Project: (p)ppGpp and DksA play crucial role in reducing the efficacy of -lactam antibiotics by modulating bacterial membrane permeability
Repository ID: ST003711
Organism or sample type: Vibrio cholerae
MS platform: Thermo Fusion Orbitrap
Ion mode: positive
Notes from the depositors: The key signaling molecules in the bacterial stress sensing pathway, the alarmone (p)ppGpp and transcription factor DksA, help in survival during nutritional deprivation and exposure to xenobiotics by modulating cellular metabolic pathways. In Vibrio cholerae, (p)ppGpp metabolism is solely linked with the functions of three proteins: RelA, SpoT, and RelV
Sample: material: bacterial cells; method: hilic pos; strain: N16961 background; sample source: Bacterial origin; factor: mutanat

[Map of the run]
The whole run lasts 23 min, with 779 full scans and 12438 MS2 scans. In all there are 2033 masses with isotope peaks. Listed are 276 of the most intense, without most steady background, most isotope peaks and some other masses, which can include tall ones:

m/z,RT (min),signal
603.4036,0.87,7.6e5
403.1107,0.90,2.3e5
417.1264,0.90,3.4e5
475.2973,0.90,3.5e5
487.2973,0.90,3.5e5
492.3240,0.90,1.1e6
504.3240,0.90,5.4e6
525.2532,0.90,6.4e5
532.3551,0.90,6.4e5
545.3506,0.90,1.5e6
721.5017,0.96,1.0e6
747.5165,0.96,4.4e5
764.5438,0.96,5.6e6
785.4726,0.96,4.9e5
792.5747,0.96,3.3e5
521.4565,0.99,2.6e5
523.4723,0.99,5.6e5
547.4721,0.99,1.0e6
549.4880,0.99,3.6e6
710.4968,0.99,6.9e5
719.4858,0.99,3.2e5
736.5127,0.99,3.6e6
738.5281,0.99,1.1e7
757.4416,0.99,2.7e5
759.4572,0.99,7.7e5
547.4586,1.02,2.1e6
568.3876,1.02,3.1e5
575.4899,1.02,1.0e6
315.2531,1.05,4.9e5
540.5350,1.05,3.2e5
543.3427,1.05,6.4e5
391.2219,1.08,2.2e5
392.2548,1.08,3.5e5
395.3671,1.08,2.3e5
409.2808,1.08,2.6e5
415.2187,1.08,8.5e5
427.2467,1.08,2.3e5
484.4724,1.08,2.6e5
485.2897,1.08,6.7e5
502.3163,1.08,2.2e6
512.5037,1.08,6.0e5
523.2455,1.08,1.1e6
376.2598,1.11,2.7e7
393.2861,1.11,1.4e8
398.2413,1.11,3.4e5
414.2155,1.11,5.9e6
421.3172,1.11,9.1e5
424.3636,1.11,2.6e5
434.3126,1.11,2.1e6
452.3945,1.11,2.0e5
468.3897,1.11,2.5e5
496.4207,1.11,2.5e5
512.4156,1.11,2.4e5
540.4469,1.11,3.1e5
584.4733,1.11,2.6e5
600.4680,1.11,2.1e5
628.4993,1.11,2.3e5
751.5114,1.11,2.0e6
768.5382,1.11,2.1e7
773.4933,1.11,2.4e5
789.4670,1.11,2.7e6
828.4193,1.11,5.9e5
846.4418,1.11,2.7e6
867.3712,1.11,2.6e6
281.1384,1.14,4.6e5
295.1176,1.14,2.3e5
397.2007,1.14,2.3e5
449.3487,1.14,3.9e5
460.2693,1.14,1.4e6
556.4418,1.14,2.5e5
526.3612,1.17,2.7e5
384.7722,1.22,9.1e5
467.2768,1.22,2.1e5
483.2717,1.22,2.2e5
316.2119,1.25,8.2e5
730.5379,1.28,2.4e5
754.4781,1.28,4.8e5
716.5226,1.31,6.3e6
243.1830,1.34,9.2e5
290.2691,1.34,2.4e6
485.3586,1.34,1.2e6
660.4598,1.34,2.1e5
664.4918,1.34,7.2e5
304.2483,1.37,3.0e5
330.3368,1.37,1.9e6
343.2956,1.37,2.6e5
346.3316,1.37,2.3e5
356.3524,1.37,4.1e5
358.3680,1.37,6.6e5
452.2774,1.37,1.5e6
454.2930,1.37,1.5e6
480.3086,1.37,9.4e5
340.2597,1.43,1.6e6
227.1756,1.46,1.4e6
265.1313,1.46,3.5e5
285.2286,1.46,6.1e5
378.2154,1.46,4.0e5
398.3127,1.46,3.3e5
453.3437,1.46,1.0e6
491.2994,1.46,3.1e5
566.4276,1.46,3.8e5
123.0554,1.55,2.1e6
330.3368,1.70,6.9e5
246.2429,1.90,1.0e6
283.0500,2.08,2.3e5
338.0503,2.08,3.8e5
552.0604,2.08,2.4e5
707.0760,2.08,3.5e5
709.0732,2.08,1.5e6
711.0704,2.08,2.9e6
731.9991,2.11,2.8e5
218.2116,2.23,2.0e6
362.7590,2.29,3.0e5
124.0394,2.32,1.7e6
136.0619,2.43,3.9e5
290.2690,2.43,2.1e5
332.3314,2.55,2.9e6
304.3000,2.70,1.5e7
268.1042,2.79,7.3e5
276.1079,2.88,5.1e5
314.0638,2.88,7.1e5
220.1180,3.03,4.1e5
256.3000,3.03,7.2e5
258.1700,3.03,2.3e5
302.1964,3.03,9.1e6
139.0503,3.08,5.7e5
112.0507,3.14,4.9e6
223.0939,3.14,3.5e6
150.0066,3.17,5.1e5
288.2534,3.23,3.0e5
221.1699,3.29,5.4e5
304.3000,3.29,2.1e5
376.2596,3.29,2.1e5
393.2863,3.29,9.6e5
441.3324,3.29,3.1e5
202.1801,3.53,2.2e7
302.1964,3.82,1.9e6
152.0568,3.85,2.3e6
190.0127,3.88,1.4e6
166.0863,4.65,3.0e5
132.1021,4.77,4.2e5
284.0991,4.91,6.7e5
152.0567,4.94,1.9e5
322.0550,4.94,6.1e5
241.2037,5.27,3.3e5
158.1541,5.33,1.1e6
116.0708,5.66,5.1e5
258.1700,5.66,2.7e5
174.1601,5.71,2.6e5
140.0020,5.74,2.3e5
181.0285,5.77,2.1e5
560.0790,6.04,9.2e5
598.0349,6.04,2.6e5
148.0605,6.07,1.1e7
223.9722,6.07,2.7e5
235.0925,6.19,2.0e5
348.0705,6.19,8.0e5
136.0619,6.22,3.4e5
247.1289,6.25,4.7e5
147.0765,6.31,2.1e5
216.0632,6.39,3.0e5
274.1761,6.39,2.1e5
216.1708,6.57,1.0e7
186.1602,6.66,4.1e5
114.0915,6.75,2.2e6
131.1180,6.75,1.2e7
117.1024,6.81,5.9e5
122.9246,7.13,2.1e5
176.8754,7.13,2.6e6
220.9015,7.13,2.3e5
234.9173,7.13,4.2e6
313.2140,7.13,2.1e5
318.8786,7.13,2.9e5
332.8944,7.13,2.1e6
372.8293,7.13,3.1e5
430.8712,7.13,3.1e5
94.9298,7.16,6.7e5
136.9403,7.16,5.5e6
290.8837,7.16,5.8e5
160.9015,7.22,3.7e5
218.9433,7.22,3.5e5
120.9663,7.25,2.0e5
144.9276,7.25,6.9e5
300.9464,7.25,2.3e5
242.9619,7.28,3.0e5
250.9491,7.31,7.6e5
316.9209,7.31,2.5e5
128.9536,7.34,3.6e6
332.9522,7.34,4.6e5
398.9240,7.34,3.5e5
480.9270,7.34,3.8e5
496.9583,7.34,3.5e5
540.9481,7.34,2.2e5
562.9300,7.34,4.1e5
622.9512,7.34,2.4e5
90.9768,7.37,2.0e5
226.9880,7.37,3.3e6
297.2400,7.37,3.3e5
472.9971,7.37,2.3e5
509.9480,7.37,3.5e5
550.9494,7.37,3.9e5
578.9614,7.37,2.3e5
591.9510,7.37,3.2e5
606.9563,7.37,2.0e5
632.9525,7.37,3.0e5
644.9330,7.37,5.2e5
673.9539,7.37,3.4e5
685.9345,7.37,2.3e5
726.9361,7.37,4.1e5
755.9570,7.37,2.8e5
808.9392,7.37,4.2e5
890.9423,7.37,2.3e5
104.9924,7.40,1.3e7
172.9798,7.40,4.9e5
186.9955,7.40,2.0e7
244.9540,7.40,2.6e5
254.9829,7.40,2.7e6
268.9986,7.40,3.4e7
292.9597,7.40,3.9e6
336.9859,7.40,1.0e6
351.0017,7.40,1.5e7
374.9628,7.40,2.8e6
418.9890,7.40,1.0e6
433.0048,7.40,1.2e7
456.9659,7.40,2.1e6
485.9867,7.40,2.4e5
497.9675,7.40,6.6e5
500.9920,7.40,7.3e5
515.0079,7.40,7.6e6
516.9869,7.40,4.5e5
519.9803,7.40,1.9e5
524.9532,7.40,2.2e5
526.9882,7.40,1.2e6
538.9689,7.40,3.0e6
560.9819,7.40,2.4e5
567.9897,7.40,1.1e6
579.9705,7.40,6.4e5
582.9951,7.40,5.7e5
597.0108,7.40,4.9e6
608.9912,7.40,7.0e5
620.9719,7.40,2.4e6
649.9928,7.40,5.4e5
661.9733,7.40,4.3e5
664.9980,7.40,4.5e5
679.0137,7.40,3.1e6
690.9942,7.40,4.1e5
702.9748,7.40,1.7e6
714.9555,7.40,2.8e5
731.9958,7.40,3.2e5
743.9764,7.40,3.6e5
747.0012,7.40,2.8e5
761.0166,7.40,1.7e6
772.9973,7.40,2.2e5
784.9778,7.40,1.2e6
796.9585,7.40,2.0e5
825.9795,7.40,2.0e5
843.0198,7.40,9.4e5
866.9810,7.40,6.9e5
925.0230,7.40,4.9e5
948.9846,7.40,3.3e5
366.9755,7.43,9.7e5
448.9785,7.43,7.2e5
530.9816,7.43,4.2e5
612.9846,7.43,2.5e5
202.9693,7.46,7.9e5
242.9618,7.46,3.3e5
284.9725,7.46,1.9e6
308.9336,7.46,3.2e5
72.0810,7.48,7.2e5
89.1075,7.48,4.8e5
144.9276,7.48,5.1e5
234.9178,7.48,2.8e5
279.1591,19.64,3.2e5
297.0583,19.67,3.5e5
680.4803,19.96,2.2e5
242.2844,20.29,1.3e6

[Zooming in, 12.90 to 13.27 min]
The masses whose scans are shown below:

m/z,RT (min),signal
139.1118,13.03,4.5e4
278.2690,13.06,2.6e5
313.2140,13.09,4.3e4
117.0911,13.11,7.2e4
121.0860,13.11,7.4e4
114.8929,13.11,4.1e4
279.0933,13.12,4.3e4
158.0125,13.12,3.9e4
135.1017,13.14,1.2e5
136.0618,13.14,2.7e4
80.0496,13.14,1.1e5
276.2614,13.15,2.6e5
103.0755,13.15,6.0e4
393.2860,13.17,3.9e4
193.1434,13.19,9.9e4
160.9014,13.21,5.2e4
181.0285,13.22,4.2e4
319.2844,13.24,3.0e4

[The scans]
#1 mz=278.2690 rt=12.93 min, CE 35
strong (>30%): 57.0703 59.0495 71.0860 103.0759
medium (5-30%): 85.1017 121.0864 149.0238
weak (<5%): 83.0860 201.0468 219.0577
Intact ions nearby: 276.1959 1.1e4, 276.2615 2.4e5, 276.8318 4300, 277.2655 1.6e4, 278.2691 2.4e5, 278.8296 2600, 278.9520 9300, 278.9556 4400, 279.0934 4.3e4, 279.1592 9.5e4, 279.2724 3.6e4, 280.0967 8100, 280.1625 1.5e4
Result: [M+NH4]+ of C15H32O3; a weak lead is 1-[2-(2-methoxyethoxy)ethoxy]decane, CCCCCCCCCCOCCOCCOC or something close to it. Class: Organooxygen compounds.
Peak formulas, by exact mass:
57.0703: C4H9+
59.0495: C3H7O+
71.0860: C5H11+
85.1017: C6H13+
103.0759: C5H11O2+
121.0864: C5H13O3+

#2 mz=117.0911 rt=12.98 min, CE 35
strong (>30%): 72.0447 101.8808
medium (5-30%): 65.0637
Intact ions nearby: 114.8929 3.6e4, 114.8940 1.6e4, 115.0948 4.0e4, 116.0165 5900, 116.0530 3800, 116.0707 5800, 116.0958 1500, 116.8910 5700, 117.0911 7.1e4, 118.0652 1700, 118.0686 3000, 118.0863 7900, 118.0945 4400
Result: C6H13O2+; most likely C6H12O2 as [M+H]+. No structure assigned. Much of the strong signal is not assigned to this ion.

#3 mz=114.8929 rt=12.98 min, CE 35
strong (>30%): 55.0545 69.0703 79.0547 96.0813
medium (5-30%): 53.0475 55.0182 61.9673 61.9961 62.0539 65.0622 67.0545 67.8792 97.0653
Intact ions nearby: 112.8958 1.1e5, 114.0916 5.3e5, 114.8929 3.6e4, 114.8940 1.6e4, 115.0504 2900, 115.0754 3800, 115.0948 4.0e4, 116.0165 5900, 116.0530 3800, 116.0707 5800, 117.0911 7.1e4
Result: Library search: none. Formula: undetermined. The spectrum may be mixed.

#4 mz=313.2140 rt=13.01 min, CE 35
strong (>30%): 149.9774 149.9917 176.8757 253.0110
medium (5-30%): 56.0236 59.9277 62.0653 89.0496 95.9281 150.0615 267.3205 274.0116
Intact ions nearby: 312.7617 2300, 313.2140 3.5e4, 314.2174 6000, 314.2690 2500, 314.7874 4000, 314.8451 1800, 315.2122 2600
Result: The ion is C16H34KO3+. This ion alone may not settle the call. Much of the strong signal is not assigned to this ion.

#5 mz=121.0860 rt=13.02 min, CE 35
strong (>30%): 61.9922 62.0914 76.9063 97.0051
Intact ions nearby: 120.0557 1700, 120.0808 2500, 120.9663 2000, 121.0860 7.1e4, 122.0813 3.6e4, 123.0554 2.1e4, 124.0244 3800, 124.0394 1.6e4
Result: Best ion formula, uncertain: C5H13O3+. Much of the strong signal is not assigned to this ion.

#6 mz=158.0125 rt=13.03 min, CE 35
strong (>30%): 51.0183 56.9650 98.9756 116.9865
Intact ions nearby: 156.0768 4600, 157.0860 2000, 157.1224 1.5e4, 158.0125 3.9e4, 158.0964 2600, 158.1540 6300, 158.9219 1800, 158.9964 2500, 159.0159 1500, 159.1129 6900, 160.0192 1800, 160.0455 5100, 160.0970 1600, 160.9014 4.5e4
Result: Likely inorganic or metal-containing ion.

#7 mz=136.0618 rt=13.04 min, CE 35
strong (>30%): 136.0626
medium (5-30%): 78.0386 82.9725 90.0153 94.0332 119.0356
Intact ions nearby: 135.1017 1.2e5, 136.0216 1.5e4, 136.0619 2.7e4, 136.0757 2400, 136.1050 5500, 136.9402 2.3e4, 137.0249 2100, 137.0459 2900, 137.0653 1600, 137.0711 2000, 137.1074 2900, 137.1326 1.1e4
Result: The ion is C5H6N5+.

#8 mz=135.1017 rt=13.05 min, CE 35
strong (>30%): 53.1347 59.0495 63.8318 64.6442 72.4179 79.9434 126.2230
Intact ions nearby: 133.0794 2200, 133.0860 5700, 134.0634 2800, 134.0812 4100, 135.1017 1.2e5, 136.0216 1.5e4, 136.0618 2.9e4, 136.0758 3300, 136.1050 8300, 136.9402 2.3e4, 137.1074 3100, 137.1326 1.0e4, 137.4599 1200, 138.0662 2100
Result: The ion is C6H15O3+. This scan alone may not settle the call. Much of the strong signal is not assigned to this ion.

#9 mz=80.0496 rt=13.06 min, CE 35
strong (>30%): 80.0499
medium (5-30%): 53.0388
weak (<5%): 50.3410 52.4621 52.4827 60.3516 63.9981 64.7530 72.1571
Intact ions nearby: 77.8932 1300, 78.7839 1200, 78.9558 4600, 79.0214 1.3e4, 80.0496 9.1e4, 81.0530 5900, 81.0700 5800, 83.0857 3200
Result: The ion is C5H6N+. Possibly formed in the source.

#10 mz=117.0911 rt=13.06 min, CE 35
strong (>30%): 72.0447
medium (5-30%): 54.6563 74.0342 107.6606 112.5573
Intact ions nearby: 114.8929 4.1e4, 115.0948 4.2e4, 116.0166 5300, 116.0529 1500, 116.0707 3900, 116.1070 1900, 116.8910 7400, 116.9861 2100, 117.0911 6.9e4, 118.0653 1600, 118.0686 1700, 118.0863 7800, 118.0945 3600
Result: The ion is C6H13O2+. This scan alone may not settle the call. Much of the strong signal is not assigned to this ion.

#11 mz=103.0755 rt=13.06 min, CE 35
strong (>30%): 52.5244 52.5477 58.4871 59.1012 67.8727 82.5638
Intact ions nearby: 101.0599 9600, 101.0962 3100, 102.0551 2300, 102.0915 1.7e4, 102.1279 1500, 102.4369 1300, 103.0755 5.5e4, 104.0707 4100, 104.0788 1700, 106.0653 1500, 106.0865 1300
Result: The ion is C5H11O2+. This scan alone may not settle the call. Much of the strong signal is not assigned to this ion.

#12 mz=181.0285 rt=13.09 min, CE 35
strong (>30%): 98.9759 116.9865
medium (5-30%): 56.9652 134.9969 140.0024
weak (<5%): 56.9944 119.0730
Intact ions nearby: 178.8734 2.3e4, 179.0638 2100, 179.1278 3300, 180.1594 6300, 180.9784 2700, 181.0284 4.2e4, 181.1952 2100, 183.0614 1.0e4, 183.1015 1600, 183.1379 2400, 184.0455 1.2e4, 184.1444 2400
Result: Likely inorganic or metal-containing ion.

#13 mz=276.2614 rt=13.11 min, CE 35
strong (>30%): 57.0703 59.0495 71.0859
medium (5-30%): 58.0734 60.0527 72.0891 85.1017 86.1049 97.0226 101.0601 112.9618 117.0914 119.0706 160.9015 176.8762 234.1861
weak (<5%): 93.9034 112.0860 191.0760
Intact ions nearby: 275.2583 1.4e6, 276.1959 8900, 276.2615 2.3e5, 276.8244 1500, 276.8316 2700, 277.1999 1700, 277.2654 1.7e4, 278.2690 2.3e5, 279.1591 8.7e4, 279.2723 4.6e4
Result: C16H35O3+; most likely C16H34O3 as [M+H]+. No structure assigned. What was isolated is the M+1 isotope of that ion.

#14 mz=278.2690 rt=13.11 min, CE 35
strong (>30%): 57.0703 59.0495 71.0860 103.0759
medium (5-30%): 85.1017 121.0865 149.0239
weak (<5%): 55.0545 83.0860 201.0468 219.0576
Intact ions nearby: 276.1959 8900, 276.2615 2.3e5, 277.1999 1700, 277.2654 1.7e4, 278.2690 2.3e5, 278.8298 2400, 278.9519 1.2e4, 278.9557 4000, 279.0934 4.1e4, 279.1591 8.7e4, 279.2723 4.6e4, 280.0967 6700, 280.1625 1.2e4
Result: [M+NH4]+ of C15H32O3; a weak lead is 1-[2-(2-methoxyethoxy)ethoxy]decane, CCCCCCCCCCOCCOCCOC or something close to it.
Peak formulas, by exact mass:
57.0703: C4H9+
59.0495: C3H7O+
71.0860: C5H11+
85.1017: C6H13+
103.0759: C5H11O2+
121.0865: C5H13O3+

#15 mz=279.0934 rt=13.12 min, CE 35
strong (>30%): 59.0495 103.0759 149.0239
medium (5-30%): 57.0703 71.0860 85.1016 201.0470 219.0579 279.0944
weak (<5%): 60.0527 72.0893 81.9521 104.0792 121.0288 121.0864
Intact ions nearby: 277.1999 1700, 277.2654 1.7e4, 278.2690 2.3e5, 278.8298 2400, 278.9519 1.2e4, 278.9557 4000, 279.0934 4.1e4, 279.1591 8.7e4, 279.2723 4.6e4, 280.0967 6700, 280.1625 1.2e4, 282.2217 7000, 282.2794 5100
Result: Best ion formula, uncertain: C18H16OP+. Much of the strong signal is not assigned to this ion. The spectrum may be mixed.

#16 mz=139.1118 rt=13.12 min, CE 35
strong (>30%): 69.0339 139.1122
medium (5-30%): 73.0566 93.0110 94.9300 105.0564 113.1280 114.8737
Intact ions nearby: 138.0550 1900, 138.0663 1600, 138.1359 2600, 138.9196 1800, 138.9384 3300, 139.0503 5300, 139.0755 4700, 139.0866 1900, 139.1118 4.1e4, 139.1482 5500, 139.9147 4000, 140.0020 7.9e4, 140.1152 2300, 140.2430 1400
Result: C9H15O+; most likely C9H14O as [M+H]+. No structure assigned.
Peak formulas, by exact mass:
69.0339: C4H5O+ (loss of C5H10)
139.1122: C9H15O+ (precursor)

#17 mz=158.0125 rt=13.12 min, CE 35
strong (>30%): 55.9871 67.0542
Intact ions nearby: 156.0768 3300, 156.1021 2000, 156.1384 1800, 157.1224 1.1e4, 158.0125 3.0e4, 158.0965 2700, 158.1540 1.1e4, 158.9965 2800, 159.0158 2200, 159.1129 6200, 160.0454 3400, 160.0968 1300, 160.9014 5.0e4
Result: Likely inorganic or metal-containing ion. This scan alone may not settle the call.

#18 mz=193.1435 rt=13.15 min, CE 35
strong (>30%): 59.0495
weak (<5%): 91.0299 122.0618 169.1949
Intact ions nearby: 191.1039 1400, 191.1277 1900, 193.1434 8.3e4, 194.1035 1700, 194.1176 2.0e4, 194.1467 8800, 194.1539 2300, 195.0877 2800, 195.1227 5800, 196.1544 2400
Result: C9H21O4+; most likely C9H20O4 as [M+H]+. No structure assigned.
Peak formulas, by exact mass:
59.0495: C3H7O+

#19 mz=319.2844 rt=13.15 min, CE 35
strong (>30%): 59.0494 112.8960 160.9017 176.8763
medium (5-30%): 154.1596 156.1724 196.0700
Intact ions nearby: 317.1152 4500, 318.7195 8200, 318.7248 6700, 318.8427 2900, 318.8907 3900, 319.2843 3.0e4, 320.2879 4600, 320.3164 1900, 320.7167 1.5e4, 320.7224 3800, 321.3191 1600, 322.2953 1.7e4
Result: Best ion formula, uncertain: C18H39O4+. This ion alone may not settle the call. Much of the strong signal is not assigned to this ion.

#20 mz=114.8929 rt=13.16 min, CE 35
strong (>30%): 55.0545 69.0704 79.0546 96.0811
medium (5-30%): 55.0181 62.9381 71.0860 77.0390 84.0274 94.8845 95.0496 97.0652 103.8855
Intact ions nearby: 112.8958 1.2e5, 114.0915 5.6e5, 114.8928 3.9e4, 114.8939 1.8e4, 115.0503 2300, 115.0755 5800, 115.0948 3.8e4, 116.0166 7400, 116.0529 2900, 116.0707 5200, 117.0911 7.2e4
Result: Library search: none. Formula: undetermined. The spectrum may be mixed.

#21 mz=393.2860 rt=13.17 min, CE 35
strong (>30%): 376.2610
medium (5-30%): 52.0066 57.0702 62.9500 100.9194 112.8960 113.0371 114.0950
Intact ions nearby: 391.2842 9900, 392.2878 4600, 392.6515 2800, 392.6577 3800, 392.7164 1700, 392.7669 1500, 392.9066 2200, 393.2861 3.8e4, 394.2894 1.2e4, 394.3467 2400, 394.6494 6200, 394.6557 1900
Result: [M+NH4]+ of C21H33N3O3; a weak lead is CC(C)(C)C(=O)Nc1cc(NC(=O)C(C)(C)C)cc(NC(=O)C(C)(C)C)c1 or something close to it. Class: Benzene and substituted derivatives.
Peak formulas, by exact mass:
57.0702: C4H9+
376.2610: C21H34N3O3+ (loss of NH3)
Structure candidates for C21H33N3O3 [M+NH4]+, most likely first:
CC(C)(C)C(=O)Nc1cc(NC(=O)C(C)(C)C)cc(NC(=O)C(C)(C)C)c1: 42%
not listed: 58%

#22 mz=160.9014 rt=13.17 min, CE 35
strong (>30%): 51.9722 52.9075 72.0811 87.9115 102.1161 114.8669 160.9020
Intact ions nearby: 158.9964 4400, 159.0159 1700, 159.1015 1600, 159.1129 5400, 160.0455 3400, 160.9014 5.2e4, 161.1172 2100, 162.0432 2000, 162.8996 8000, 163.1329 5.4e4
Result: Likely inorganic or metal-containing ion.

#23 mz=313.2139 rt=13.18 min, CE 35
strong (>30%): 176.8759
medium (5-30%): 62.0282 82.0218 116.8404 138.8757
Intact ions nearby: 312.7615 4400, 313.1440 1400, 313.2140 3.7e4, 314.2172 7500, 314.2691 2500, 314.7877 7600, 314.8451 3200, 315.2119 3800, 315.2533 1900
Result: The ion is C16H34KO3+. This ion alone may not settle the call. Much of the strong signal is not assigned to this ion.

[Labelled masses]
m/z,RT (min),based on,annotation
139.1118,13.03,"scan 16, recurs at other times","probably C9H14O [M+H]+ (perhaps background, or a peak's tail)"
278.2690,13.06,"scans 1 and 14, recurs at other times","tentatively 1-[2-(2-methoxyethoxy)ethoxy]decane or an isomer, C15H32O3 [M+NH4]+, usually a lab contaminant (perhaps background, or a peak's tail)"
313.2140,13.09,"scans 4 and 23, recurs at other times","probably C16H34KO3+ (the spectrum may be mixed) (perhaps background, or a peak's tail)"
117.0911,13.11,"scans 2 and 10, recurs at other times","probably C6H12O2 [M+H]+ (the spectrum may be mixed) (perhaps background, or a peak's tail)"
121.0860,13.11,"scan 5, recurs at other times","tentatively C5H13O3+ (the spectrum may be mixed) (perhaps background, or a peak's tail)"
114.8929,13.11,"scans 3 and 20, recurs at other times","unknown (perhaps background, or a peak's tail)"
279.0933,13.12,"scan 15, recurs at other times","tentatively C18H16OP+ (the spectrum may be mixed) (perhaps background, or a peak's tail)"
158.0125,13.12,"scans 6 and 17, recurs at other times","probably an inorganic or metal-containing ion (perhaps background, or a peak's tail)"
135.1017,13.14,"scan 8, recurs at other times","probably C6H15O3+ (the spectrum may be mixed) (perhaps background, or a peak's tail)"
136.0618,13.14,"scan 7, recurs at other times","probably C5H6N5+ (perhaps background, or a peak's tail)"
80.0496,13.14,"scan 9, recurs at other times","probably C5H6N+ (perhaps background, or a peak's tail)"
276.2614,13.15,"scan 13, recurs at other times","perhaps an isotope peak of C16H35O3+ (perhaps background, or a peak's tail)"
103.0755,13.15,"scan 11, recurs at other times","probably C5H11O2+ (the spectrum may be mixed) (perhaps background, or a peak's tail)"
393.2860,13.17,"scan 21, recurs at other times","tentatively CC(C)(C)C(=O)Nc1cc(NC(=O)C(C)(C)C)cc(NC(=O)C(C)(C)C)c1 or an isomer, C21H33N3O3 [M+NH4]+, usually a lab contaminant (perhaps background, or a peak's tail)"
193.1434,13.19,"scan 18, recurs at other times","probably C9H20O4 [M+H]+ (perhaps background, or a peak's tail)"
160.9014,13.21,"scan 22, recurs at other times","probably an inorganic or metal-containing ion (perhaps background, or a peak's tail)"
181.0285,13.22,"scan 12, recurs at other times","probably an inorganic or metal-containing ion (perhaps background, or a peak's tail)"
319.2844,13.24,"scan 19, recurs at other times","tentatively C18H39O4+ (the spectrum may be mixed) (perhaps background, or a peak's tail)"